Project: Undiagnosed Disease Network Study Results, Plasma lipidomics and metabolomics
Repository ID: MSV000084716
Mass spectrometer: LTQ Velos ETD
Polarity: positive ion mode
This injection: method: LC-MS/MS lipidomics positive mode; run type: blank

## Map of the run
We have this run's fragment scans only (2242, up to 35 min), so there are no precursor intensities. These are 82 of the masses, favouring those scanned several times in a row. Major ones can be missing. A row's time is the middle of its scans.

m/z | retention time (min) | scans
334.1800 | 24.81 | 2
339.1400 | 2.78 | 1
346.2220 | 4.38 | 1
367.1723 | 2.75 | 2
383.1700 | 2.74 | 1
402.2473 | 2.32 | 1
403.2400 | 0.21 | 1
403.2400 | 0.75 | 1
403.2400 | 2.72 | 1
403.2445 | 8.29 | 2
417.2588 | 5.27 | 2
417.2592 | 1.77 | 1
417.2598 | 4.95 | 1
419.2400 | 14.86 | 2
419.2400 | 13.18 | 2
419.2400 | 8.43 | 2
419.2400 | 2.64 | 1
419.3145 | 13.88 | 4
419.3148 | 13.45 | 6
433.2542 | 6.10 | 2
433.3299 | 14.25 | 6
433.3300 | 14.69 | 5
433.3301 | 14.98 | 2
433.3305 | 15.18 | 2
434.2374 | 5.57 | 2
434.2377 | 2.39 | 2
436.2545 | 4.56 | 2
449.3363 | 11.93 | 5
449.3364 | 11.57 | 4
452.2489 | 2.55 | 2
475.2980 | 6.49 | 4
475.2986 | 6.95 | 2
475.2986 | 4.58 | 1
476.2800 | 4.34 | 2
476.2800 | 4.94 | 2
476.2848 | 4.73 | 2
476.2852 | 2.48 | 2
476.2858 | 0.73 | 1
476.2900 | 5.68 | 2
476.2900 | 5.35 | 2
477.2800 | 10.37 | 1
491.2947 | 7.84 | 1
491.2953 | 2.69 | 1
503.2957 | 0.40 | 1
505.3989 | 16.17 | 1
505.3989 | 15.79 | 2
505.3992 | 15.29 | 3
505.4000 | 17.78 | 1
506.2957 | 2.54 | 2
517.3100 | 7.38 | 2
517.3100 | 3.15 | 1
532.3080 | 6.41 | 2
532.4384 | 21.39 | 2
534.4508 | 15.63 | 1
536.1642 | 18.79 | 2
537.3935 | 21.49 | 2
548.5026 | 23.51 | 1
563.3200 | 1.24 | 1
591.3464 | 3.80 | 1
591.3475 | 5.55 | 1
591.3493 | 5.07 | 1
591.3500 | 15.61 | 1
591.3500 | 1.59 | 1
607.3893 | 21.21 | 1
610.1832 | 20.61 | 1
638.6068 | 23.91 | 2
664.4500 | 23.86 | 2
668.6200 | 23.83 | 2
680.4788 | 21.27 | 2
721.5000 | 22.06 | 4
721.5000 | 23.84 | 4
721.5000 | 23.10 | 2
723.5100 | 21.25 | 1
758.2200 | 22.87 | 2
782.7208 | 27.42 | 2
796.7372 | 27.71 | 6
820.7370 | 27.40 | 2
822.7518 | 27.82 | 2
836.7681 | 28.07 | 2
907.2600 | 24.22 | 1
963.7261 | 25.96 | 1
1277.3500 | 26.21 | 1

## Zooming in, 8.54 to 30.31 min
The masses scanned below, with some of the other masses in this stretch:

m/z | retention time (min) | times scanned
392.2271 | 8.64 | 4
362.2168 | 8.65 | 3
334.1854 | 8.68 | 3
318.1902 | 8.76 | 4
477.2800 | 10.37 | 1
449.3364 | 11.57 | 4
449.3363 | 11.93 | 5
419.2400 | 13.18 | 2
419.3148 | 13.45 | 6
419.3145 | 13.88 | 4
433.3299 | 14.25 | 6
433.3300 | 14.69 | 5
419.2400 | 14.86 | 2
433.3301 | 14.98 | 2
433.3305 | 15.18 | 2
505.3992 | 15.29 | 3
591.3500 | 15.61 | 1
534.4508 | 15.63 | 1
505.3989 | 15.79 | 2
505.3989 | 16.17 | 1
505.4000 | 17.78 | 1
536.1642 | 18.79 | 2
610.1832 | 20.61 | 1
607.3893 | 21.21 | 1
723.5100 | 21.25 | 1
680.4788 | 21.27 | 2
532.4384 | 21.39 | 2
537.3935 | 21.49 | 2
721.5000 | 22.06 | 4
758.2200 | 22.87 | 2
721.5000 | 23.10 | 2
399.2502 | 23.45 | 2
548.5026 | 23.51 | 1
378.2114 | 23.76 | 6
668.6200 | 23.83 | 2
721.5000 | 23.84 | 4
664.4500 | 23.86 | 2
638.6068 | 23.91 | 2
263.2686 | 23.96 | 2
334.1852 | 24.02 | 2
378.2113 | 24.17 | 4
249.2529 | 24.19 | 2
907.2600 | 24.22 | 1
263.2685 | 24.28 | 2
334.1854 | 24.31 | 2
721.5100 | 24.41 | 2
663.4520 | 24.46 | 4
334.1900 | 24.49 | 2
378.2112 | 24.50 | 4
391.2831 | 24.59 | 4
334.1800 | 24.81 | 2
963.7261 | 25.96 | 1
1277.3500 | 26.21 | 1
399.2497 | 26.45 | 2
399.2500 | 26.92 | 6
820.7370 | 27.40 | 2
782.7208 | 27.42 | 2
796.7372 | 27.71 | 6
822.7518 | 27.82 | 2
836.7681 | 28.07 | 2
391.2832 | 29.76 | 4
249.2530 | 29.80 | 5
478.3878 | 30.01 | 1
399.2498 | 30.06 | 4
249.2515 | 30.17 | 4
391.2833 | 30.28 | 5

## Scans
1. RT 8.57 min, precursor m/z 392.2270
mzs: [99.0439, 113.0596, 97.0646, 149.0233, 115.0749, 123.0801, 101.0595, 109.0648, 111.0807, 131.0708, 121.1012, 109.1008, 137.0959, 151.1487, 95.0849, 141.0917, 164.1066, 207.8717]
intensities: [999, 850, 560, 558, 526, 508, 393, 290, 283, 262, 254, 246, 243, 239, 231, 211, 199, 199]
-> Tentative composition C18H34NO8+. This scan alone may not settle the call. Confidence 0.77.
Annotated peaks: m/z 164.1066 C10H14NO+; m/z 151.1487 C11H19+; m/z 149.0233 C8H5O3+; m/z 141.0917 C8H13O2+; m/z 137.0959 C9H13O+; m/z 131.0708 C6H11O3+; m/z 123.0801 C8H11O+; m/z 121.1012 C9H13+; m/z 115.0749 C6H11O2+; m/z 113.0596 C6H9O2+; m/z 111.0807 C7H11O+; m/z 109.1008 C8H13+; m/z 109.0648 C7H9O+; m/z 101.0595 C5H9O2+; m/z 99.0439 C5H7O2+; m/z 97.0646 C6H9O+; m/z 95.0849 C7H11+

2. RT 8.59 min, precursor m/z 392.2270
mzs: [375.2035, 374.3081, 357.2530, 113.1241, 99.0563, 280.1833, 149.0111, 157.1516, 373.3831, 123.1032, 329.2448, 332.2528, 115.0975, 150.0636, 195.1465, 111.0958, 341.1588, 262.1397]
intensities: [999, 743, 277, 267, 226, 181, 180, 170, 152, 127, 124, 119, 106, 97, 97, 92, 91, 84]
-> Tentative composition C18H34NO8+. This scan alone may not settle the call.

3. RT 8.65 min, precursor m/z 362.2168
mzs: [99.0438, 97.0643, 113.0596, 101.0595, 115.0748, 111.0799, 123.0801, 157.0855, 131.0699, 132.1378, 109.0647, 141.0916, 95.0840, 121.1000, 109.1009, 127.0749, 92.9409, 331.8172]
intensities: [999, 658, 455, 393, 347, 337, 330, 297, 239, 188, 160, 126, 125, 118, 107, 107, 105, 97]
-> Ion C17H32NO7+, likely [M+NH4]+ of C17H28O7; structure open. Confidence 0.79.
Annotated peaks: m/z 157.0855 C8H13O3+; m/z 141.0916 C8H13O2+; m/z 131.0699 C6H11O3+; m/z 127.0749 C7H11O2+; m/z 123.0801 C8H11O+; m/z 121.1000 C9H13+; m/z 115.0748 C6H11O2+; m/z 113.0596 C6H9O2+; m/z 111.0799 C7H11O+; m/z 109.1009 C8H13+; m/z 109.0647 C7H9O+; m/z 101.0595 C5H9O2+; m/z 99.0438 C5H7O2+; m/z 97.0643 C6H9O+

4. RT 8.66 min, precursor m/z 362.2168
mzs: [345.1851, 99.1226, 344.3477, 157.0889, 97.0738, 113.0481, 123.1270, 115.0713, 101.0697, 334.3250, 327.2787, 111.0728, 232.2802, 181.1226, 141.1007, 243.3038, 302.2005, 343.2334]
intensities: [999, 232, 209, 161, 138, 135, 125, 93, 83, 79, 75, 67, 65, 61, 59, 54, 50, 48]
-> Ion formula C17H32NO7+; adduct and structure open. This scan alone may not settle the call.

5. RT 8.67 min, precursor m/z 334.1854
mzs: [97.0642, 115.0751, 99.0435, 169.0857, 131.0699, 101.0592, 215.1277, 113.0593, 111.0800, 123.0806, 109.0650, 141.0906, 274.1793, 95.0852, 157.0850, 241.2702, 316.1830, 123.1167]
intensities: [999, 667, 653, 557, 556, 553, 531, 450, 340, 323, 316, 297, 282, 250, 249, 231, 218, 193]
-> Tentative composition C15H28NO7+. This spectrum alone may not be enough to confirm it. Confidence 0.82.
Annotated peaks: m/z 215.1277 C11H19O4+ (loss of C4H9NO3); m/z 169.0857 C9H13O3+ (loss of C6H15NO4); m/z 157.0850 C8H13O3+ (loss of C7H15NO4); m/z 141.0906 C8H13O2+ (loss of C7H15NO5); m/z 131.0699 C6H11O3+; m/z 123.1167 C9H15+; m/z 123.0806 C8H11O+; m/z 115.0751 C6H11O2+; m/z 113.0593 C6H9O2+; m/z 111.0800 C7H11O+; m/z 109.0650 C7H9O+; m/z 101.0592 C5H9O2+; m/z 99.0435 C5H7O2+; m/z 97.0642 C6H9O+; m/z 95.0852 C7H11+

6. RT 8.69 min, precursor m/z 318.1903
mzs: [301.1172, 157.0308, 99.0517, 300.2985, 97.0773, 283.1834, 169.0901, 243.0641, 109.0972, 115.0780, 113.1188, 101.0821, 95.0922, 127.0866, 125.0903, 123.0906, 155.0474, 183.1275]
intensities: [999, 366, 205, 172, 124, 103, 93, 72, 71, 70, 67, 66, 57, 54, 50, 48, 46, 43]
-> Tentative composition C15H28NO6+. This scan alone may not settle the call. Much of the strong signal is not assigned to this ion.

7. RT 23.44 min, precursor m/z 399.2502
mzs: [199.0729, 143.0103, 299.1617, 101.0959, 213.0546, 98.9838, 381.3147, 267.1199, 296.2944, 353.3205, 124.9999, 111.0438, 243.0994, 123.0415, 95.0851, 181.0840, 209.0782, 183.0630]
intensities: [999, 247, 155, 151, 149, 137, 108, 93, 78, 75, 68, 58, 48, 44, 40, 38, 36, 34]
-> [M+H]+ of C18H39O7P, probably Tri(butoxyethyl)phosphate, CCCCOCCOP(=O)(OCCOCCCC)OCCOCCCC. Confidence 0.88.
Structure candidates for C18H39O7P [M+H]+, most likely first: Tri(butoxyethyl)phosphate, CCCCOCCOP(=O)(OCCOCCCC)OCCOCCCC: 0.88; not listed: 0.12
Annotated peaks: m/z 299.1617 C12H28O6P+ (piece *OP(=O)(OCCOCCCC)OCCOCCCC); m/z 243.0994 C8H20O6P+ (loss of C10H20O); m/z 199.0729 C6H16O5P+; m/z 143.0103 C2H8O5P+; m/z 124.9999 C2H6O4P+; m/z 111.0438 C6H7O2+; m/z 101.0959 C6H13O+ (piece *CCOCCCC); m/z 98.9838 H4O4P+

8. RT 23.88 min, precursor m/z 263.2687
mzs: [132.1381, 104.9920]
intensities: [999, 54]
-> Tentative composition C14H35N2O2+. Confidence 0.74.
Annotated peaks: m/z 132.1381 C7H18NO+ (loss of C7H17NO)

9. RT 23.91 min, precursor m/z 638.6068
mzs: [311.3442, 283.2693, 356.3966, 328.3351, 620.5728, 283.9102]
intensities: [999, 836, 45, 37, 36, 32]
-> Tentative composition C40H80NO4+. This scan alone may not settle the call. Much of the strong signal is not assigned to this ion.

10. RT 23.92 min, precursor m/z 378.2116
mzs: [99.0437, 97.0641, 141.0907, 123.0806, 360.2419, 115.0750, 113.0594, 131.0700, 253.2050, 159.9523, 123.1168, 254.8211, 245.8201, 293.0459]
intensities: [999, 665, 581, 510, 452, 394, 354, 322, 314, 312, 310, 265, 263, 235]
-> Tentative composition C17H32NO8+. This scan alone may not settle the call. Confidence 0.72.
Annotated peaks: m/z 141.0907 C8H13O2+; m/z 131.0700 C6H11O3+; m/z 123.1168 C9H15+; m/z 123.0806 C8H11O+; m/z 115.0750 C6H11O2+; m/z 113.0594 C6H9O2+; m/z 99.0437 C5H7O2+; m/z 97.0641 C6H9O+

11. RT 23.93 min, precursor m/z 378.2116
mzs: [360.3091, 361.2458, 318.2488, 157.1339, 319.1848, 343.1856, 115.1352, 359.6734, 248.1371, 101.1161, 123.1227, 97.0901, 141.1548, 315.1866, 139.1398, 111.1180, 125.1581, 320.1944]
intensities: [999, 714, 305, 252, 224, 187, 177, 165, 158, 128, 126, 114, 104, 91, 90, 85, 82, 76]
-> Tentative composition C17H32NO8+. This scan alone may not settle the call.

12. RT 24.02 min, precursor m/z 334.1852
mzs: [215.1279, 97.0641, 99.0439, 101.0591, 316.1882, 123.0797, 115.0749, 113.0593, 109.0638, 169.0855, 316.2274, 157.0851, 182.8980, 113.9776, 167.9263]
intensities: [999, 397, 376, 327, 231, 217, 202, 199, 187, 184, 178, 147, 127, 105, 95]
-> Tentative composition C15H28NO7+. This spectrum alone may not be enough to confirm it. Confidence 0.64.
Annotated peaks: m/z 215.1279 C11H19O4+ (loss of C4H9NO3); m/z 169.0855 C9H13O3+ (loss of C6H15NO4); m/z 157.0851 C8H13O3+ (loss of C7H15NO4); m/z 123.0797 C8H11O+; m/z 115.0749 C6H11O2+; m/z 113.0593 C6H9O2+; m/z 109.0638 C7H9O+; m/z 101.0591 C5H9O2+; m/z 99.0439 C5H7O2+; m/z 97.0641 C6H9O+

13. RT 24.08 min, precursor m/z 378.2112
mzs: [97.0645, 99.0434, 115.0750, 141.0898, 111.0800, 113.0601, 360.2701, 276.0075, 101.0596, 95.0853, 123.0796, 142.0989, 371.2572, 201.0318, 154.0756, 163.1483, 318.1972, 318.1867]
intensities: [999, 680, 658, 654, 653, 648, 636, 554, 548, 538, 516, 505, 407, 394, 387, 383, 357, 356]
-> Tentative composition C17H32NO8+. This scan alone may not settle the call. Confidence 0.72.
Annotated peaks: m/z 163.1483 C12H19+; m/z 141.0898 C8H13O2+; m/z 123.0796 C8H11O+; m/z 115.0750 C6H11O2+; m/z 113.0601 C6H9O2+; m/z 111.0800 C7H11O+; m/z 101.0596 C5H9O2+; m/z 99.0434 C5H7O2+; m/z 97.0645 C6H9O+; m/z 95.0853 C7H11+

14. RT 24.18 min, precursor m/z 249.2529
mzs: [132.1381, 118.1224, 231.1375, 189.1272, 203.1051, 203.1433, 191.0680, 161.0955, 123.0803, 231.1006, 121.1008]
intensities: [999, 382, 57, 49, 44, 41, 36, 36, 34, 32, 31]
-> Low-mass fragments fit 132.1381 C7H18NO+, 118.1224 C6H16NO+.

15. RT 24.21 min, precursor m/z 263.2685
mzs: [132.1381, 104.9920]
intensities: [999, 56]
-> Tentative composition C14H35N2O2+. Confidence 0.74.
Annotated peaks: m/z 132.1381 C7H18NO+ (loss of C7H17NO)

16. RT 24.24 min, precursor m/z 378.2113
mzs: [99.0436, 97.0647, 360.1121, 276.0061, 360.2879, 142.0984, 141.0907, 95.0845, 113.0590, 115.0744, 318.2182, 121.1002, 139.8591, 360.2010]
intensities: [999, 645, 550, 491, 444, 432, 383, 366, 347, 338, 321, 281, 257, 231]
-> Tentative composition C17H32NO8+. This scan alone may not settle the call. Confidence 0.77.
Annotated peaks: m/z 360.2010 C17H30NO7+ (loss of H2O); m/z 141.0907 C8H13O2+; m/z 121.1002 C9H13+; m/z 115.0744 C6H11O2+; m/z 113.0590 C6H9O2+; m/z 99.0436 C5H7O2+; m/z 97.0647 C6H9O+; m/z 95.0845 C7H11+

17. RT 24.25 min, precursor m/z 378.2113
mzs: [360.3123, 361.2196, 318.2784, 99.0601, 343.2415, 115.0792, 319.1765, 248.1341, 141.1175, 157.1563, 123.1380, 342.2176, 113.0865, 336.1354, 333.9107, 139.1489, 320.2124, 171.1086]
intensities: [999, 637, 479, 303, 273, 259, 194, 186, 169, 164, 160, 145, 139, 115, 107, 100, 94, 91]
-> Tentative composition C17H32NO8+. This scan alone may not settle the call.

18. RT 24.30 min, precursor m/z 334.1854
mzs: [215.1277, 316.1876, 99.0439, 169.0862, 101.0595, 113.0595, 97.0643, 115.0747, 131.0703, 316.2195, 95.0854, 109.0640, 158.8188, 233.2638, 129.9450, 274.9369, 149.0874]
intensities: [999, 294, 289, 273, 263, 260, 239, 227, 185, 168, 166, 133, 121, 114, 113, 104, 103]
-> Tentative composition C15H28NO7+. This spectrum alone may not be enough to confirm it. Confidence 0.82.
Annotated peaks: m/z 215.1277 C11H19O4+ (loss of C4H9NO3); m/z 169.0862 C9H13O3+ (loss of C6H15NO4); m/z 131.0703 C6H11O3+; m/z 115.0747 C6H11O2+; m/z 113.0595 C6H9O2+; m/z 109.0640 C7H9O+; m/z 101.0595 C5H9O2+; m/z 99.0439 C5H7O2+; m/z 97.0643 C6H9O+; m/z 95.0854 C7H11+

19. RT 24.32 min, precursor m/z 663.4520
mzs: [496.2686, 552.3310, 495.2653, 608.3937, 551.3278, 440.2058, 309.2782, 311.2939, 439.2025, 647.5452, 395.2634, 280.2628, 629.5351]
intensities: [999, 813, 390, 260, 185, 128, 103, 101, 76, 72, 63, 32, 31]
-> [M+H]+ of C42H63O4P, probably Tris(2,4-di-tert-butylphenyl)phosphate, CC(C)(C)c1ccc(OP(=O)(Oc2ccc(C(C)(C)C)cc2C(C)(C)C)Oc2ccc(C(C)(C)C)cc2C(C)(C)C)c(C(C)(C)C)c1.

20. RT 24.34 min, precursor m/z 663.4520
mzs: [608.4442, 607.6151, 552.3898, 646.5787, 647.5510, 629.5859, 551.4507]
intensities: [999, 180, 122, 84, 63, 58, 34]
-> Ion formula C42H64O4P+; adduct and structure open. This scan alone may not settle the call. Much of the strong signal is not assigned to this ion.

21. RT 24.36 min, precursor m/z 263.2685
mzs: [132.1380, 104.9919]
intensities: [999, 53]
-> Tentative composition C14H35N2O2+. Confidence 0.74.
Annotated peaks: m/z 132.1380 C7H18NO+ (loss of C7H17NO)

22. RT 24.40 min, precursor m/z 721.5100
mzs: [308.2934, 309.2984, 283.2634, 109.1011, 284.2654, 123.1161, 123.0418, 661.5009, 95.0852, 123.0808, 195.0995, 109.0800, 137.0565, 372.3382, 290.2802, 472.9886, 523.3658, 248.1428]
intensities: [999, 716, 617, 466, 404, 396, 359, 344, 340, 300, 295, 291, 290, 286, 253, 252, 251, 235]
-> Low-mass fragments fit 109.1011 C8H13+, 95.0852 C7H11+.

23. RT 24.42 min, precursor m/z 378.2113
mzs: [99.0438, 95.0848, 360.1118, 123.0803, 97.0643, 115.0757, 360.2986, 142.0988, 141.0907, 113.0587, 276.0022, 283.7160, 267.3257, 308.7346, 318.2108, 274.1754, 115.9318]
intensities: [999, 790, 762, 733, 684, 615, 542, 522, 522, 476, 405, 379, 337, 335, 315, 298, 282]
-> Tentative composition C17H32NO8+. This scan alone may not settle the call. Confidence 0.77.
Annotated peaks: m/z 141.0907 C8H13O2+; m/z 123.0803 C8H11O+; m/z 115.0757 C6H11O2+; m/z 113.0587 C6H9O2+; m/z 99.0438 C5H7O2+; m/z 97.0643 C6H9O+; m/z 95.0848 C7H11+

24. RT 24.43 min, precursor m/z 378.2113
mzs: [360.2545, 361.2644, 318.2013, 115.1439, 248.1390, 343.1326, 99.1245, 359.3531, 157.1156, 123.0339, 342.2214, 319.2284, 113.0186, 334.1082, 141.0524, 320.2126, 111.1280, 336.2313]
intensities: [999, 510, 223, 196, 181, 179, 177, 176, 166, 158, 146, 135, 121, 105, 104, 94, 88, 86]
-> Tentative composition C17H32NO8+. This scan alone may not settle the call.

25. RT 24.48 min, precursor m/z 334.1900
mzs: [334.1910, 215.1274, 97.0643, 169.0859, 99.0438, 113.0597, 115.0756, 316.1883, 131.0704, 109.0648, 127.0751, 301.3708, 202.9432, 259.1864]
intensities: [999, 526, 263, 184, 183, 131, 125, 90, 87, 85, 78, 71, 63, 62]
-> Low-mass fragments fit 169.0859 C9H13O3+, 131.0704 C6H11O3+, 127.0751 C7H11O2+, 115.0756 C6H11O2+, 113.0597 C6H9O2+, 109.0648 C7H9O+, 99.0438 C5H7O2+, 97.0643 C6H9O+.

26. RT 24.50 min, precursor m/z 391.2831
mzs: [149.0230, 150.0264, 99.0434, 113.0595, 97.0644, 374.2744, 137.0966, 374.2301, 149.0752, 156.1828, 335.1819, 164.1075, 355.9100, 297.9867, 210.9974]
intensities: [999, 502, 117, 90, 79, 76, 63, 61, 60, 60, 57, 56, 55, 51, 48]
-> Tentatively Dioctyl Phthalate, CCCCCCCCOC(=O)c1ccccc1C(=O)OCCCCCCCC or a related isomer (C24H38O4, [M+H]+). This scan alone may not settle the call. Confidence 0.51.
Structure candidates for C24H38O4 [M+H]+, most likely first: Diisooctyl phthalate, CC(C)CCCCCOC(=O)c1ccccc1C(=O)OCCCCCC(C)C: 0.04; Dioctyl Phthalate, CCCCCCCCOC(=O)c1ccccc1C(=O)OCCCCCCCC: 0.04; Di-n-2-propylpentylphthalate, CCCC(CCC)COC(=O)c1ccccc1C(=O)OCC(CCC)CCC: 0.04; not listed: 0.88
Annotated peaks: m/z 149.0230 C8H5O3+; m/z 137.0966 C9H13O+; m/z 113.0595 C6H9O2+; m/z 99.0434 C5H7O2+; m/z 97.0644 C6H9O+

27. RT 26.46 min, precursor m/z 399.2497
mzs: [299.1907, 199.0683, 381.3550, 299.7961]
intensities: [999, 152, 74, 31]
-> Ion formula C18H40O7P+; adduct and structure open. This scan alone may not settle the call. Much of the strong signal is not assigned to this ion.

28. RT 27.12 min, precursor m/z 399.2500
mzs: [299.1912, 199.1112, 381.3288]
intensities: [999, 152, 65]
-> Ion formula C18H40O7P+; adduct and structure open. This scan alone may not settle the call. Much of the strong signal is not assigned to this ion.

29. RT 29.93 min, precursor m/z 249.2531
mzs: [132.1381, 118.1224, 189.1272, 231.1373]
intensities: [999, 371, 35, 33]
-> Low-mass fragments fit 132.1381 C7H18NO+, 118.1224 C6H16NO+.

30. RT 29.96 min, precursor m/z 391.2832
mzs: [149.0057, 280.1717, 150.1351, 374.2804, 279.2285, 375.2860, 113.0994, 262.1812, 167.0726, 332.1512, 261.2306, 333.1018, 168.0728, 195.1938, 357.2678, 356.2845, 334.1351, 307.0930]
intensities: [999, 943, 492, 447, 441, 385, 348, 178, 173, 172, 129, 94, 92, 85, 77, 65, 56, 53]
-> Ion formula C24H39O4+; adduct and structure open. This scan alone may not settle the call. Much of the strong signal is not assigned to this ion.

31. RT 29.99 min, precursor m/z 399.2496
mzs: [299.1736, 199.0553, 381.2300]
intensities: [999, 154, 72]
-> Ion formula C18H40O7P+; adduct and structure open. This scan alone may not settle the call. Much of the strong signal is not assigned to this ion.

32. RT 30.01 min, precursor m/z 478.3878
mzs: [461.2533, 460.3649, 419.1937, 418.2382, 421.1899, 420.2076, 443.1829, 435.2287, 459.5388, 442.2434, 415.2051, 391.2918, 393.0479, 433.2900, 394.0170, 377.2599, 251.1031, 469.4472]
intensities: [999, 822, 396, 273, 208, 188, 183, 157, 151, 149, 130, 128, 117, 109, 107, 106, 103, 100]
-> Tentative composition C29H52NO4+. This scan alone may not settle the call.

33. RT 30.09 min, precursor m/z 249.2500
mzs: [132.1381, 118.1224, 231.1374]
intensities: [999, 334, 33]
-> No confident match or formula.

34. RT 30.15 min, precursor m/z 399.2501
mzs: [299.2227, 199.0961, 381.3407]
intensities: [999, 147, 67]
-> Ion formula C18H40O7P+; adduct and structure open. This scan alone may not settle the call.

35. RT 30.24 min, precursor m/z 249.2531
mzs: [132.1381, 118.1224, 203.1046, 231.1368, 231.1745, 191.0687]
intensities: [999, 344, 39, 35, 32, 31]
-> Low-mass fragments fit 132.1381 C7H18NO+, 118.1224 C6H16NO+.

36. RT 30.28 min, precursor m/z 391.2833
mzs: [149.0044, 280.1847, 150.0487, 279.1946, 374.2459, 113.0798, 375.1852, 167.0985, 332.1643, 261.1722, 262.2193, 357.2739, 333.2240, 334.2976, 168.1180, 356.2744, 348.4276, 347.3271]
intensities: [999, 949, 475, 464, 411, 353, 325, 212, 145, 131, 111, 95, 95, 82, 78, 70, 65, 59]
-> Ion formula C24H39O4+; adduct and structure open. This scan alone may not settle the call.

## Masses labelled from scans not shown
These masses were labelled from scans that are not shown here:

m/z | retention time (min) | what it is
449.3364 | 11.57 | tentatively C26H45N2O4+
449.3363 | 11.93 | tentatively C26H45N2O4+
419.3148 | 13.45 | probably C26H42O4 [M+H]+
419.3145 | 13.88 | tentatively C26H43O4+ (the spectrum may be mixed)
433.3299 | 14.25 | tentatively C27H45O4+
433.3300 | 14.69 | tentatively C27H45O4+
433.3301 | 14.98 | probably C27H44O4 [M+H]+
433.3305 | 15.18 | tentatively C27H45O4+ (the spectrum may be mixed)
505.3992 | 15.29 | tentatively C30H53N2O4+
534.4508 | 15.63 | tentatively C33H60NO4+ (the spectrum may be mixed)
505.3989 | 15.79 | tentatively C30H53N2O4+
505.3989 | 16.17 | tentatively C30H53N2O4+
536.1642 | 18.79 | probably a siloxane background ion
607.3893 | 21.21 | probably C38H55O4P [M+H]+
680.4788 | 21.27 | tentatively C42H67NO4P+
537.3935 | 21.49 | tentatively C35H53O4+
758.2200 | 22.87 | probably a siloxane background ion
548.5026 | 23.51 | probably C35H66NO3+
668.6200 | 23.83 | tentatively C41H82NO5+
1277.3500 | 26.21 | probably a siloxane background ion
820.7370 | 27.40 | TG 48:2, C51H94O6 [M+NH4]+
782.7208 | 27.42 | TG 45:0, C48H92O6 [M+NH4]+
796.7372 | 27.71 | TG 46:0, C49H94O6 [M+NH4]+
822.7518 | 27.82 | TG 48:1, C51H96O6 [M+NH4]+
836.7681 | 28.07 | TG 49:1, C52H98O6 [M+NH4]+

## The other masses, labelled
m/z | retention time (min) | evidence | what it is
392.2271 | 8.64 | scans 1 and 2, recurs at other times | tentatively C18H34NO8+ (perhaps background, or a peak's tail)
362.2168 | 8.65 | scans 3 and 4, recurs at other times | probably C17H28O7 [M+NH4]+ (perhaps background, or a peak's tail)
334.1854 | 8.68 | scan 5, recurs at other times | tentatively C15H28NO7+ (perhaps background, or a peak's tail)
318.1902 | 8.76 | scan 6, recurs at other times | tentatively C15H28NO6+ (the spectrum may be mixed) (perhaps background, or a peak's tail)
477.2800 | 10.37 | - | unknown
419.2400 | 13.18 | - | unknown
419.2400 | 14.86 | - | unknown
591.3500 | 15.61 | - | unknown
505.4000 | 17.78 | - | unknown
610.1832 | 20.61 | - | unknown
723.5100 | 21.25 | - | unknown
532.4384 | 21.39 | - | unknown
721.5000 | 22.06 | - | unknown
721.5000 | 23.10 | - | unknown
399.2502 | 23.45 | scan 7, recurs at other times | likely Tri(butoxyethyl)phosphate, C18H39O7P [M+H]+, usually a lab contaminant (perhaps background, or a peak's tail)
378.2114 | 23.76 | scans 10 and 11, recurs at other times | tentatively C17H32NO8+ (perhaps background, or a peak's tail)
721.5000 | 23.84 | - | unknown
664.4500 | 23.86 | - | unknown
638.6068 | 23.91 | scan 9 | tentatively C40H80NO4+ (the spectrum may be mixed)
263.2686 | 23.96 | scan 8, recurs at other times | tentatively C14H35N2O2+ (perhaps background, or a peak's tail)
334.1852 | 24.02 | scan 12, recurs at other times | tentatively C15H28NO7+ (perhaps background, or a peak's tail)
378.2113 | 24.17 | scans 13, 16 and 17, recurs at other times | tentatively C17H32NO8+ (perhaps background, or a peak's tail)
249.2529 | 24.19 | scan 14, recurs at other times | unknown (perhaps background, or a peak's tail)
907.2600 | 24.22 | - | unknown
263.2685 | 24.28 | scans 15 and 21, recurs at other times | tentatively C14H35N2O2+ (perhaps background, or a peak's tail)
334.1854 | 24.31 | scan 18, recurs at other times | tentatively C15H28NO7+ (perhaps background, or a peak's tail)
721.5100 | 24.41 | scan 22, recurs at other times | unknown (perhaps background, or a peak's tail)
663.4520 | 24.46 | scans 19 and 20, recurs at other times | likely Tris(2,4-di-tert-butylphenyl)phosphate, C42H63O4P [M+H]+, usually a lab contaminant (perhaps background, or a peak's tail)
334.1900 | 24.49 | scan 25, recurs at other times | unknown (perhaps background, or a peak's tail)
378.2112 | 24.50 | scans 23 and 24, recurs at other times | tentatively C17H32NO8+ (perhaps background, or a peak's tail)
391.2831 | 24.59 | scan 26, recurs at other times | tentatively Dioctyl Phthalate or an isomer, C24H38O4 [M+H]+, usually a lab contaminant (perhaps background, or a peak's tail)
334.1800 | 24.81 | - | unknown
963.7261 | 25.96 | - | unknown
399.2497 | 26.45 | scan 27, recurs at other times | probably C18H40O7P+ (the spectrum may be mixed) (perhaps background, or a peak's tail)
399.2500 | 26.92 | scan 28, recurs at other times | probably C18H40O7P+ (the spectrum may be mixed) (perhaps background, or a peak's tail)
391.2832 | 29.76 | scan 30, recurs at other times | probably C24H39O4+ (the spectrum may be mixed) (perhaps background, or a peak's tail)
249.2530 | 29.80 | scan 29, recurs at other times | unknown (perhaps background, or a peak's tail)
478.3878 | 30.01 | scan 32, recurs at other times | tentatively C29H52NO4+ (perhaps background, or a peak's tail)
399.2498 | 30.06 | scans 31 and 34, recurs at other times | probably C18H40O7P+ (the spectrum may be mixed) (perhaps background, or a peak's tail)
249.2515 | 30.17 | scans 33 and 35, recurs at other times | unknown (perhaps background, or a peak's tail)
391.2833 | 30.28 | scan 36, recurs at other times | probably C24H39O4+ (perhaps background, or a peak's tail)